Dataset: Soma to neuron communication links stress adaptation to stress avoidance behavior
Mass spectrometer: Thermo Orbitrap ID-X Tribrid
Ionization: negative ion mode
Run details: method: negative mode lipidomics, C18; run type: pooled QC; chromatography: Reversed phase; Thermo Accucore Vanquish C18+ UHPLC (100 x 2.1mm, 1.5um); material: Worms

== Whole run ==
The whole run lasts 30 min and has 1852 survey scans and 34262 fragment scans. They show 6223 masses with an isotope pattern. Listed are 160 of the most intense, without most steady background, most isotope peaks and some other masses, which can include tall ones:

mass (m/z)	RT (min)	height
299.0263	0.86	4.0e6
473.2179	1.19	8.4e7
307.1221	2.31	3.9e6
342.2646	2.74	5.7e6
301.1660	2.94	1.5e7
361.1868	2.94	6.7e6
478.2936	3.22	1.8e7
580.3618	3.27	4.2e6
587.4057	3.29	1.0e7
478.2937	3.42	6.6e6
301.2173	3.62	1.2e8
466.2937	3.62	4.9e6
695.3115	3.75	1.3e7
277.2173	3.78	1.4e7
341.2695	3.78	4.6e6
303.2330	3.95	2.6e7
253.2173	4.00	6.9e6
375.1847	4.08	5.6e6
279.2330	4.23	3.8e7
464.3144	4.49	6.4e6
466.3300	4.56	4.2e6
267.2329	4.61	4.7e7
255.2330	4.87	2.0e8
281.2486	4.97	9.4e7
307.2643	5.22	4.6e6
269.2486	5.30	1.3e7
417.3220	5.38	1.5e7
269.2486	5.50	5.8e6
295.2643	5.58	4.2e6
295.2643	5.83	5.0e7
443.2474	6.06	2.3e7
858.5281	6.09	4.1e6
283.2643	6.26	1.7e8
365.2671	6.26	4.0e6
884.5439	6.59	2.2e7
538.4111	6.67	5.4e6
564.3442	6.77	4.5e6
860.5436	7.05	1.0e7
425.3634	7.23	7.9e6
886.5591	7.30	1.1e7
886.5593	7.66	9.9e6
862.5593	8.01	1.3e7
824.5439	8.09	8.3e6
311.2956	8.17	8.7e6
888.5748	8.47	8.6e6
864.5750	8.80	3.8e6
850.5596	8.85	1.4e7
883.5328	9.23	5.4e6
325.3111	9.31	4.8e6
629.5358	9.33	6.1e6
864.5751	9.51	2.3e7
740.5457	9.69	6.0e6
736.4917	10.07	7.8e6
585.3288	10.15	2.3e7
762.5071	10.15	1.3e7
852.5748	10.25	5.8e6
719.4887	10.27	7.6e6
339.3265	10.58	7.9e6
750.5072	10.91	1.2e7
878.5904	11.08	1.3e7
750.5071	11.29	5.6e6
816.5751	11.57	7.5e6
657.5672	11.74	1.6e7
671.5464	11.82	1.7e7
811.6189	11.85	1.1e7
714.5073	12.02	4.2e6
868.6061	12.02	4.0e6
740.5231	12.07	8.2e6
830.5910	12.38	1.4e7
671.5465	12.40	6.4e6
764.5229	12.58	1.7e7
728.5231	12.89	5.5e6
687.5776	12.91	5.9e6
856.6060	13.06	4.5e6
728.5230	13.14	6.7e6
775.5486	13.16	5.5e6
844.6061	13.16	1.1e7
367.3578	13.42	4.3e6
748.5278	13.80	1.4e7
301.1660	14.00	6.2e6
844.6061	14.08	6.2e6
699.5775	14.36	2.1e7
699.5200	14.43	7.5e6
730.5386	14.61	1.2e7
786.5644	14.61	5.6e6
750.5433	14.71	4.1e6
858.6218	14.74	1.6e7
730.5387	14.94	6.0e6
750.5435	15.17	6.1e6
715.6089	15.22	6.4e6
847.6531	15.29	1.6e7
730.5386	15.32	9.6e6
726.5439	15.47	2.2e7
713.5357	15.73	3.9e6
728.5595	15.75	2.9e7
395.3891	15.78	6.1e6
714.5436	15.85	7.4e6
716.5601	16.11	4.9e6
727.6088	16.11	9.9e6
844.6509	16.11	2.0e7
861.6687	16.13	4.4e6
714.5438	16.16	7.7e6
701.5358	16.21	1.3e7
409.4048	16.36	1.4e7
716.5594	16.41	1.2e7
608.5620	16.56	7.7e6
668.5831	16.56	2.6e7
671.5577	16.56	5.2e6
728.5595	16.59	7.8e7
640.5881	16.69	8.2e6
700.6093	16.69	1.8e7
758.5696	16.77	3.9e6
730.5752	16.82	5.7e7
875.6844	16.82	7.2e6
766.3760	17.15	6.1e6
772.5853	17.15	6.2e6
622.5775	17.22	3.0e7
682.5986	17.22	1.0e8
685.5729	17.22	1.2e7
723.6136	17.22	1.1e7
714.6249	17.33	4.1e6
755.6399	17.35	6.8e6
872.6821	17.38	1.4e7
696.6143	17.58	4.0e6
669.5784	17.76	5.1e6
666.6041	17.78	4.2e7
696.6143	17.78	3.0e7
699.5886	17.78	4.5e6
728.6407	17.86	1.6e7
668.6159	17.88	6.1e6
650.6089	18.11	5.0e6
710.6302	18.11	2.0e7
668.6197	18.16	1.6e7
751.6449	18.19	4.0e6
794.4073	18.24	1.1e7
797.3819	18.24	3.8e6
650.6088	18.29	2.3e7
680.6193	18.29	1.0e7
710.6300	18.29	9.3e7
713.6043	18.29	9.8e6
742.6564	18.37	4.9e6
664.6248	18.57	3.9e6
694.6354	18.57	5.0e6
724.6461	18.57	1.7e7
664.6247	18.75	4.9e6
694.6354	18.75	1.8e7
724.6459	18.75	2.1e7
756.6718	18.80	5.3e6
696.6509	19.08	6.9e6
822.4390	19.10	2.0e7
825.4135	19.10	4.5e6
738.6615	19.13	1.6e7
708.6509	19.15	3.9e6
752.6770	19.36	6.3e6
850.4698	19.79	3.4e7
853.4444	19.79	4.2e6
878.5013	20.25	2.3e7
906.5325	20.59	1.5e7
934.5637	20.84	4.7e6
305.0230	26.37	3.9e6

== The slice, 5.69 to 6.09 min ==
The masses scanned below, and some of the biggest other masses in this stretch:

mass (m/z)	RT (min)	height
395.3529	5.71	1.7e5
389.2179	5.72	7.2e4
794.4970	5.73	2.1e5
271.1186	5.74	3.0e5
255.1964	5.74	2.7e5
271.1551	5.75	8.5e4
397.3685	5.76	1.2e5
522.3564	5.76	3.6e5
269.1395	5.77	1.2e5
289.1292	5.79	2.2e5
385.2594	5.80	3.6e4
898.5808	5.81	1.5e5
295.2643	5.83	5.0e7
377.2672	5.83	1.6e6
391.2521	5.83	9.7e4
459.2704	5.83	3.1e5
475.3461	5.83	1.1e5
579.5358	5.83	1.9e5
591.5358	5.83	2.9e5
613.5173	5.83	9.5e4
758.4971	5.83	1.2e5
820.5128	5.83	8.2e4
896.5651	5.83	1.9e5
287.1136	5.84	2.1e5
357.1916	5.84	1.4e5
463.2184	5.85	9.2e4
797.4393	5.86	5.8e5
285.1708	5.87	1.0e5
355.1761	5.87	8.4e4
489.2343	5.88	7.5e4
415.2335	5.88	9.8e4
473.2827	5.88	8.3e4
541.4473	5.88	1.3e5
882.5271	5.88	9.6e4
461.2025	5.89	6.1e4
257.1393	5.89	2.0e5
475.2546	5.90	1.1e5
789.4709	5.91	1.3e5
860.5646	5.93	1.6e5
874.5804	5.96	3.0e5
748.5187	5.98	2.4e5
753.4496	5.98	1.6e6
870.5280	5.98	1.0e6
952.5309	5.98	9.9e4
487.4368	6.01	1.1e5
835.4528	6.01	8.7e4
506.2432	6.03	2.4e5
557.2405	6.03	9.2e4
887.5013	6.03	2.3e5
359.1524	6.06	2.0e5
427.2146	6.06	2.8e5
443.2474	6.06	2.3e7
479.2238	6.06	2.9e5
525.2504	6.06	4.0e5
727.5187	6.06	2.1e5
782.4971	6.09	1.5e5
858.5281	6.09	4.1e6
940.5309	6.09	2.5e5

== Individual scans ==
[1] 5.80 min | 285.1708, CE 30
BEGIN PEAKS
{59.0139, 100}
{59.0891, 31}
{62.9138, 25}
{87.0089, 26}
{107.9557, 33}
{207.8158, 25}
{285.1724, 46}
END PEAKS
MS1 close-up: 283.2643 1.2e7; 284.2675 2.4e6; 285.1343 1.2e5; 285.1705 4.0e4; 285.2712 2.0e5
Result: Ion formula probably C15H25O5-. This scan alone may not settle the call. (p = 0.89) The spectrum may be mixed.
Peak formulas, by exact mass: 59.0139 = C2H3O2- | 87.0089 = C3H3O3- | 285.1724 = C15H25O5- (precursor)

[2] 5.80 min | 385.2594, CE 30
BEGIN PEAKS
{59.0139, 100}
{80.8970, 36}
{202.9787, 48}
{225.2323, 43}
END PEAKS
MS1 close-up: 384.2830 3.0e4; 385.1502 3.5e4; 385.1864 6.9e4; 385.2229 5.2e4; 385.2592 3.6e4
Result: Ion formula probably C21H37O6-. This scan alone may not settle the call. The spectrum may be mixed.

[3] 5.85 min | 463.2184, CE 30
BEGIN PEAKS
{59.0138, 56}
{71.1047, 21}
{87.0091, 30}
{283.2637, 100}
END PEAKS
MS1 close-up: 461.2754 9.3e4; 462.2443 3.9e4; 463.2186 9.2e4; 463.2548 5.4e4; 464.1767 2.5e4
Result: The ion is C21H35O11-. Another ion of the same compound would help confirm this. (p = 0.95).
Peak formulas, by exact mass: 59.0138 = C2H3O2- | 87.0091 = C3H3O3-

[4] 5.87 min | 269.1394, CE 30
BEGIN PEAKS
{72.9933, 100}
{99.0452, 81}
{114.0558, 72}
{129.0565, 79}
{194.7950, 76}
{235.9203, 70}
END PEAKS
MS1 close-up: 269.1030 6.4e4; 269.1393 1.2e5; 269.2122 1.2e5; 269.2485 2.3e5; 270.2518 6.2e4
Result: Ion formula probably C14H21O5-. This scan alone may not settle the call. (p = 0.80) The spectrum may be mixed.
Peak formulas, by exact mass: 72.9933 = C2HO3- | 99.0452 = C5H7O2- | 129.0565 = C6H9O3-

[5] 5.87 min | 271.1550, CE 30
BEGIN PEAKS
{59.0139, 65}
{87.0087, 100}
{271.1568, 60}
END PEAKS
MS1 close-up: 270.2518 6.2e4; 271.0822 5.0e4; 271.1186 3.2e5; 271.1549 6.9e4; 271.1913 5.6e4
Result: Ion formula probably C14H23O5-. (p = 0.62) The spectrum may be mixed.
Peak formulas, by exact mass: 59.0139 = C2H3O2- | 87.0087 = C3H3O3- | 271.1568 = C14H23O5- (precursor)

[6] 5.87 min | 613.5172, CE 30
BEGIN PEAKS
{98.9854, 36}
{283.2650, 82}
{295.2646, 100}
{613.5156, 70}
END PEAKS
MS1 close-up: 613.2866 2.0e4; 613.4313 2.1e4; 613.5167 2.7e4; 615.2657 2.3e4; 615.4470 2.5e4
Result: The ion is C38H70NaO4-. Another ion of the same compound would help confirm this. (p = 0.92).
Peak formulas, by exact mass: 283.2650 = C18H35O2- | 295.2646 = C19H35O2- | 613.5156 = C38H70NaO4- (precursor)

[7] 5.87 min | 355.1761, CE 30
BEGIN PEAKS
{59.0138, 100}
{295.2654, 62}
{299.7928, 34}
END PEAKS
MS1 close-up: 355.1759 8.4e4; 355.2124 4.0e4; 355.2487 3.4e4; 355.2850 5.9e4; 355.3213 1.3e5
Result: Ion formula probably C18H27O7-. This scan alone may not settle the call. (p = 0.80) The spectrum may be mixed.
Peak formulas, by exact mass: 59.0138 = C2H3O2-

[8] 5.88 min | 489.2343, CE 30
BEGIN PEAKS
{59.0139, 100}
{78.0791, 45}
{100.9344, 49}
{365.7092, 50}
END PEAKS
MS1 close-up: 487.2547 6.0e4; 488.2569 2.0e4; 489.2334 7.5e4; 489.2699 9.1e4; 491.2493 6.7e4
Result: Ion formula probably C23H37O11-. This scan alone may not settle the call. The spectrum may be mixed.

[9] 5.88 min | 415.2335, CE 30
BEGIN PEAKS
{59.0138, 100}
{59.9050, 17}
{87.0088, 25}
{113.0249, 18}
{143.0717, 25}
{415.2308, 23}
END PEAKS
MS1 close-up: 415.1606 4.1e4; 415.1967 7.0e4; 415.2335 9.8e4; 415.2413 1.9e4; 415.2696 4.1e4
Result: Ion formula probably C21H35O8-. (p = 0.85) The spectrum may be mixed.
Peak formulas, by exact mass: 59.0138 = C2H3O2- | 87.0088 = C3H3O3- | 113.0249 = C5H5O3- | 143.0717 = C7H11O3- | 415.2308 = C21H35O8- (precursor)

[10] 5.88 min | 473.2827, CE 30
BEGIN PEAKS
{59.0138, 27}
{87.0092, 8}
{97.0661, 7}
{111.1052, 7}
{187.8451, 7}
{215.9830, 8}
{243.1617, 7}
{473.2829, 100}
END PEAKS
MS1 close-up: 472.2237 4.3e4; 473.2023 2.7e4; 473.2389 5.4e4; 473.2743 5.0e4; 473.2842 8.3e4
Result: No formula scored well. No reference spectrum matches. The spectrum may be mixed.

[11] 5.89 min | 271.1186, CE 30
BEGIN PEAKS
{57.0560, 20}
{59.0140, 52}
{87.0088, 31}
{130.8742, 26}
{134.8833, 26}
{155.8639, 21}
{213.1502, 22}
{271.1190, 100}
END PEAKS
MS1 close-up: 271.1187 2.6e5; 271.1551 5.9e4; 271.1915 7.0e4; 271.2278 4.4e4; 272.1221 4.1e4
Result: The ion is C13H19O6-. This scan alone may not settle the call.

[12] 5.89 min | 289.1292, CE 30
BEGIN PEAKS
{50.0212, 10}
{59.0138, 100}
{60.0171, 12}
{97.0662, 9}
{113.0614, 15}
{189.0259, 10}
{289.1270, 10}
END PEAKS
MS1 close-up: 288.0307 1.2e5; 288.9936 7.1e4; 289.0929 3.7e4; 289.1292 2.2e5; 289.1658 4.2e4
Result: Ion formula probably C13H21O7-. (p = 0.80).
Peak formulas, by exact mass: 59.0138 = C2H3O2- | 97.0662 = C6H9O- | 113.0614 = C6H9O2- | 289.1270 = C13H21O7- (precursor)

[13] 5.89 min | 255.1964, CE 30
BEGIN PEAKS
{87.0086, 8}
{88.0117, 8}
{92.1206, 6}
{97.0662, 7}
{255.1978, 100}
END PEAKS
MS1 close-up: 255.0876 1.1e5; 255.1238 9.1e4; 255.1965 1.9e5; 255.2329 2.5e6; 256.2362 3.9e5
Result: Ion formula probably C15H27O3-. (p = 0.88) The spectrum may be mixed.
Peak formulas, by exact mass: 87.0086 = C3H3O3- | 97.0662 = C6H9O- | 255.1978 = C15H27O3- (precursor)

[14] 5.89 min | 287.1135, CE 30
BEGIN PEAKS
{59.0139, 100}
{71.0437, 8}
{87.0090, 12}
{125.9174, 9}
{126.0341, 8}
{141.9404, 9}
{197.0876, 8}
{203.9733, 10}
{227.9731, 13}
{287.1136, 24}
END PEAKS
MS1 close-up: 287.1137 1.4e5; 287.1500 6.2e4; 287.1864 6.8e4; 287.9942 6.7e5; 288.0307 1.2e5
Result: Ion formula probably C13H19O7-. This scan alone may not settle the call. (p = 0.83) The spectrum may be mixed.
Peak formulas, by exact mass: 59.0139 = C2H3O2- | 87.0090 = C3H3O3- | 287.1136 = C13H19O7- (precursor)

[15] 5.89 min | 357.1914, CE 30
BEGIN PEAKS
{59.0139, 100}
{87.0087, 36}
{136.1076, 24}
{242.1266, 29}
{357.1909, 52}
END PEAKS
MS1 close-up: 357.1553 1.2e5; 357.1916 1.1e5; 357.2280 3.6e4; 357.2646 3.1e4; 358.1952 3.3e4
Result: Ion formula probably C18H29O7-. (p = 0.88) The spectrum may be mixed.
Peak formulas, by exact mass: 59.0139 = C2H3O2- | 87.0087 = C3H3O3- | 357.1909 = C18H29O7- (precursor)

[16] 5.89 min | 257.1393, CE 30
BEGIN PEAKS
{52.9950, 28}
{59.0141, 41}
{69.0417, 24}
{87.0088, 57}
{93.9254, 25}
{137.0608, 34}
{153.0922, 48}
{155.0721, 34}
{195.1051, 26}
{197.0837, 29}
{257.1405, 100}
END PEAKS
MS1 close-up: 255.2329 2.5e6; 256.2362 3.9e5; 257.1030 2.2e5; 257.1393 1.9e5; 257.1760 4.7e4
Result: Ion formula probably C13H21O5-. (p = 0.59) The spectrum may be mixed.
Peak formulas, by exact mass: 59.0141 = C2H3O2- | 87.0088 = C3H3O3- | 137.0608 = C8H9O2- | 153.0922 = C9H13O2- | 155.0721 = C8H11O3- | 257.1405 = C13H21O5- (precursor)

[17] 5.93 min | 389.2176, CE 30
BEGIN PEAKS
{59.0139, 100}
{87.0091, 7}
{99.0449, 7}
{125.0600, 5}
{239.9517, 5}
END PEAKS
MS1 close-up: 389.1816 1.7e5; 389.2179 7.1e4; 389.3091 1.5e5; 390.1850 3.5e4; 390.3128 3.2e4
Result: The ion is C19H33O8-. (p = 0.95).
Peak formulas, by exact mass: 59.0139 = C2H3O2- | 87.0091 = C3H3O3- | 99.0449 = C5H7O2- | 125.0600 = C7H9O2-

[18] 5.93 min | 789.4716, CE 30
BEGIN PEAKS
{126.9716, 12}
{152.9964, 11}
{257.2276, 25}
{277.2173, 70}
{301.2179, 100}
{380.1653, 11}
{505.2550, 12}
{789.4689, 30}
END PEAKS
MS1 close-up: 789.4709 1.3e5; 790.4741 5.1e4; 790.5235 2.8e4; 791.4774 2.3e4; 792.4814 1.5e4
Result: Lipid: PG 18:3_20:5 (C44H71O10P, [M-H]-).
Peak formulas, by exact mass: 152.9964 = C3H6O5P- | 257.2276 = C19H29- | 277.2173 = C18H29O2- | 301.2179 = C20H29O2- | 789.4689 = C44H70O10P- (precursor)

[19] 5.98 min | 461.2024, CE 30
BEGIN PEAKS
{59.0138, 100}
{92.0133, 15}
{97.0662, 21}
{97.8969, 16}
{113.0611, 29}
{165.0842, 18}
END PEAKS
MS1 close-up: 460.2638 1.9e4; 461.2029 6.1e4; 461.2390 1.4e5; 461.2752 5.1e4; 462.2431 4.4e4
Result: The ion is C21H33O11-. (p = 0.97).
Peak formulas, by exact mass: 59.0138 = C2H3O2- | 97.0662 = C6H9O- | 113.0611 = C6H9O2-

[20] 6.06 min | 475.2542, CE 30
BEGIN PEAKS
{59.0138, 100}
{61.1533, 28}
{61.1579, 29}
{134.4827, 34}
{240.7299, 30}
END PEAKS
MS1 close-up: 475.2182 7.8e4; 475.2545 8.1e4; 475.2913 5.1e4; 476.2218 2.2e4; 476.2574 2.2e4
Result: The ion is C23H39O10-. This scan alone may not settle the call. Much of the strong signal is not assigned to this ion. The spectrum may be mixed.

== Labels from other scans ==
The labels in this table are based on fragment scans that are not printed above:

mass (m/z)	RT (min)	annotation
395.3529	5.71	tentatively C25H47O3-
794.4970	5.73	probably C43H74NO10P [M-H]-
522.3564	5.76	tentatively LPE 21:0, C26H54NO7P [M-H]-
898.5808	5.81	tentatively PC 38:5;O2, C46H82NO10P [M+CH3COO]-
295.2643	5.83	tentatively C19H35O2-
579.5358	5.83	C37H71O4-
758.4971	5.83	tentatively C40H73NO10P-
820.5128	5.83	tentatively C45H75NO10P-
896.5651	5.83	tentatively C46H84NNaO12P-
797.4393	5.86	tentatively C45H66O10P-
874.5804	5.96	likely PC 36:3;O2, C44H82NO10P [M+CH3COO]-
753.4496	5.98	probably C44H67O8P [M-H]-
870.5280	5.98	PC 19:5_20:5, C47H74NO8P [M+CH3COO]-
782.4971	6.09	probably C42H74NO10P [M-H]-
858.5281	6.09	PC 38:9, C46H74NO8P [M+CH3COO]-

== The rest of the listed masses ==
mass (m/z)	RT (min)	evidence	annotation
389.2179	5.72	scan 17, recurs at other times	C19H33O8- (perhaps background, or a peak's tail)
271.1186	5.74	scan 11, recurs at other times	probably C13H19O6- (perhaps background, or a peak's tail)
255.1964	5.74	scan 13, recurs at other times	tentatively C15H27O3- (the spectrum may be mixed) (perhaps background, or a peak's tail)
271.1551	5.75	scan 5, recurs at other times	tentatively C14H23O5- (the spectrum may be mixed) (perhaps background, or a peak's tail)
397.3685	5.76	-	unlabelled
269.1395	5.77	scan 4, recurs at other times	tentatively C14H21O5- (the spectrum may be mixed) (perhaps background, or a peak's tail)
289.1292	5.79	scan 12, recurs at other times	tentatively C13H21O7- (perhaps background, or a peak's tail)
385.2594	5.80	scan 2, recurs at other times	tentatively C21H37O6- (the spectrum may be mixed) (perhaps background, or a peak's tail)
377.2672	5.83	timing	probably [M-H+CH3COONa]- of the molecule that gives 295.2643 (tentatively C19H36O2)
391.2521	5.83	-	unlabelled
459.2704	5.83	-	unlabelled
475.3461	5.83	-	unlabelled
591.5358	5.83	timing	probably [2M-H]- of the molecule that gives 295.2643 (tentatively C19H36O2)
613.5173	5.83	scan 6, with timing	probably [2M+Na-2H]- of the molecule that gives 295.2643 (tentatively C19H36O2)
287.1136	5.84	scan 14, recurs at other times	tentatively C13H19O7- (the spectrum may be mixed) (perhaps background, or a peak's tail)
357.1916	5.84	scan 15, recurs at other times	tentatively C18H29O7- (the spectrum may be mixed) (perhaps background, or a peak's tail)
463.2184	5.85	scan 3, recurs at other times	probably C21H35O11- (perhaps background, or a peak's tail)
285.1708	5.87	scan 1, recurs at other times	tentatively C15H25O5- (the spectrum may be mixed) (perhaps background, or a peak's tail)
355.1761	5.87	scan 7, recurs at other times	tentatively C18H27O7- (the spectrum may be mixed) (perhaps background, or a peak's tail)
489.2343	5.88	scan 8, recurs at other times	tentatively C23H37O11- (the spectrum may be mixed) (perhaps background, or a peak's tail)
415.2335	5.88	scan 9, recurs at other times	tentatively C21H35O8- (the spectrum may be mixed) (perhaps background, or a peak's tail)
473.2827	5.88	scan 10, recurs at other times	unlabelled (perhaps background, or a peak's tail)
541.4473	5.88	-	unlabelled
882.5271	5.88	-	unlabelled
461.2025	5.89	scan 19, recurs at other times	C21H33O11- (perhaps background, or a peak's tail)
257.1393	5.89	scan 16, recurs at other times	tentatively C13H21O5- (the spectrum may be mixed) (perhaps background, or a peak's tail)
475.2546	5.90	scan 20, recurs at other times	probably C23H39O10- (the spectrum may be mixed) (perhaps background, or a peak's tail)
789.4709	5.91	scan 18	PG 18:3_20:5 or its isomer BMP, C44H71O10P [M-H]-
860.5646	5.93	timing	probably [M+HCOO]- of the molecule that gives 874.5804 (likely PC 36:3;O2)
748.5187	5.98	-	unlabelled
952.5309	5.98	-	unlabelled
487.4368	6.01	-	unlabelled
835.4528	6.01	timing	probably [M-H+CH3COONa]- of the molecule that gives 753.4496 (C44H67O8P)
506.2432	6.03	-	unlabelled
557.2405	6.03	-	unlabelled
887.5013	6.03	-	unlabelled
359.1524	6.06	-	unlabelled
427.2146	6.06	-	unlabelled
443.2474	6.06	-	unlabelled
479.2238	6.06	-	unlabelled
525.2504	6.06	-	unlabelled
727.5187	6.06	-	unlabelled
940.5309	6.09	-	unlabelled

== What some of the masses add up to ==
- At 5.83 min, 4 masses probably come from one molecule, C19H36O2: 295.2643 [M-H]-, 377.2672 [M-H+CH3COONa]-, 591.5358 [2M-H]- and 613.5173 [2M+Na-2H]-.
- At 5.96 min, 2 masses probably come from one molecule, likely PC 36:3;O2 (C44H82NO10P): 874.5804 [M+CH3COO]- and 860.5646 [M+HCOO]-.
- At 5.98 min, 2 masses probably come from one molecule, C44H67O8P: 753.4496 [M-H]- and 835.4528 [M-H+CH3COONa]-.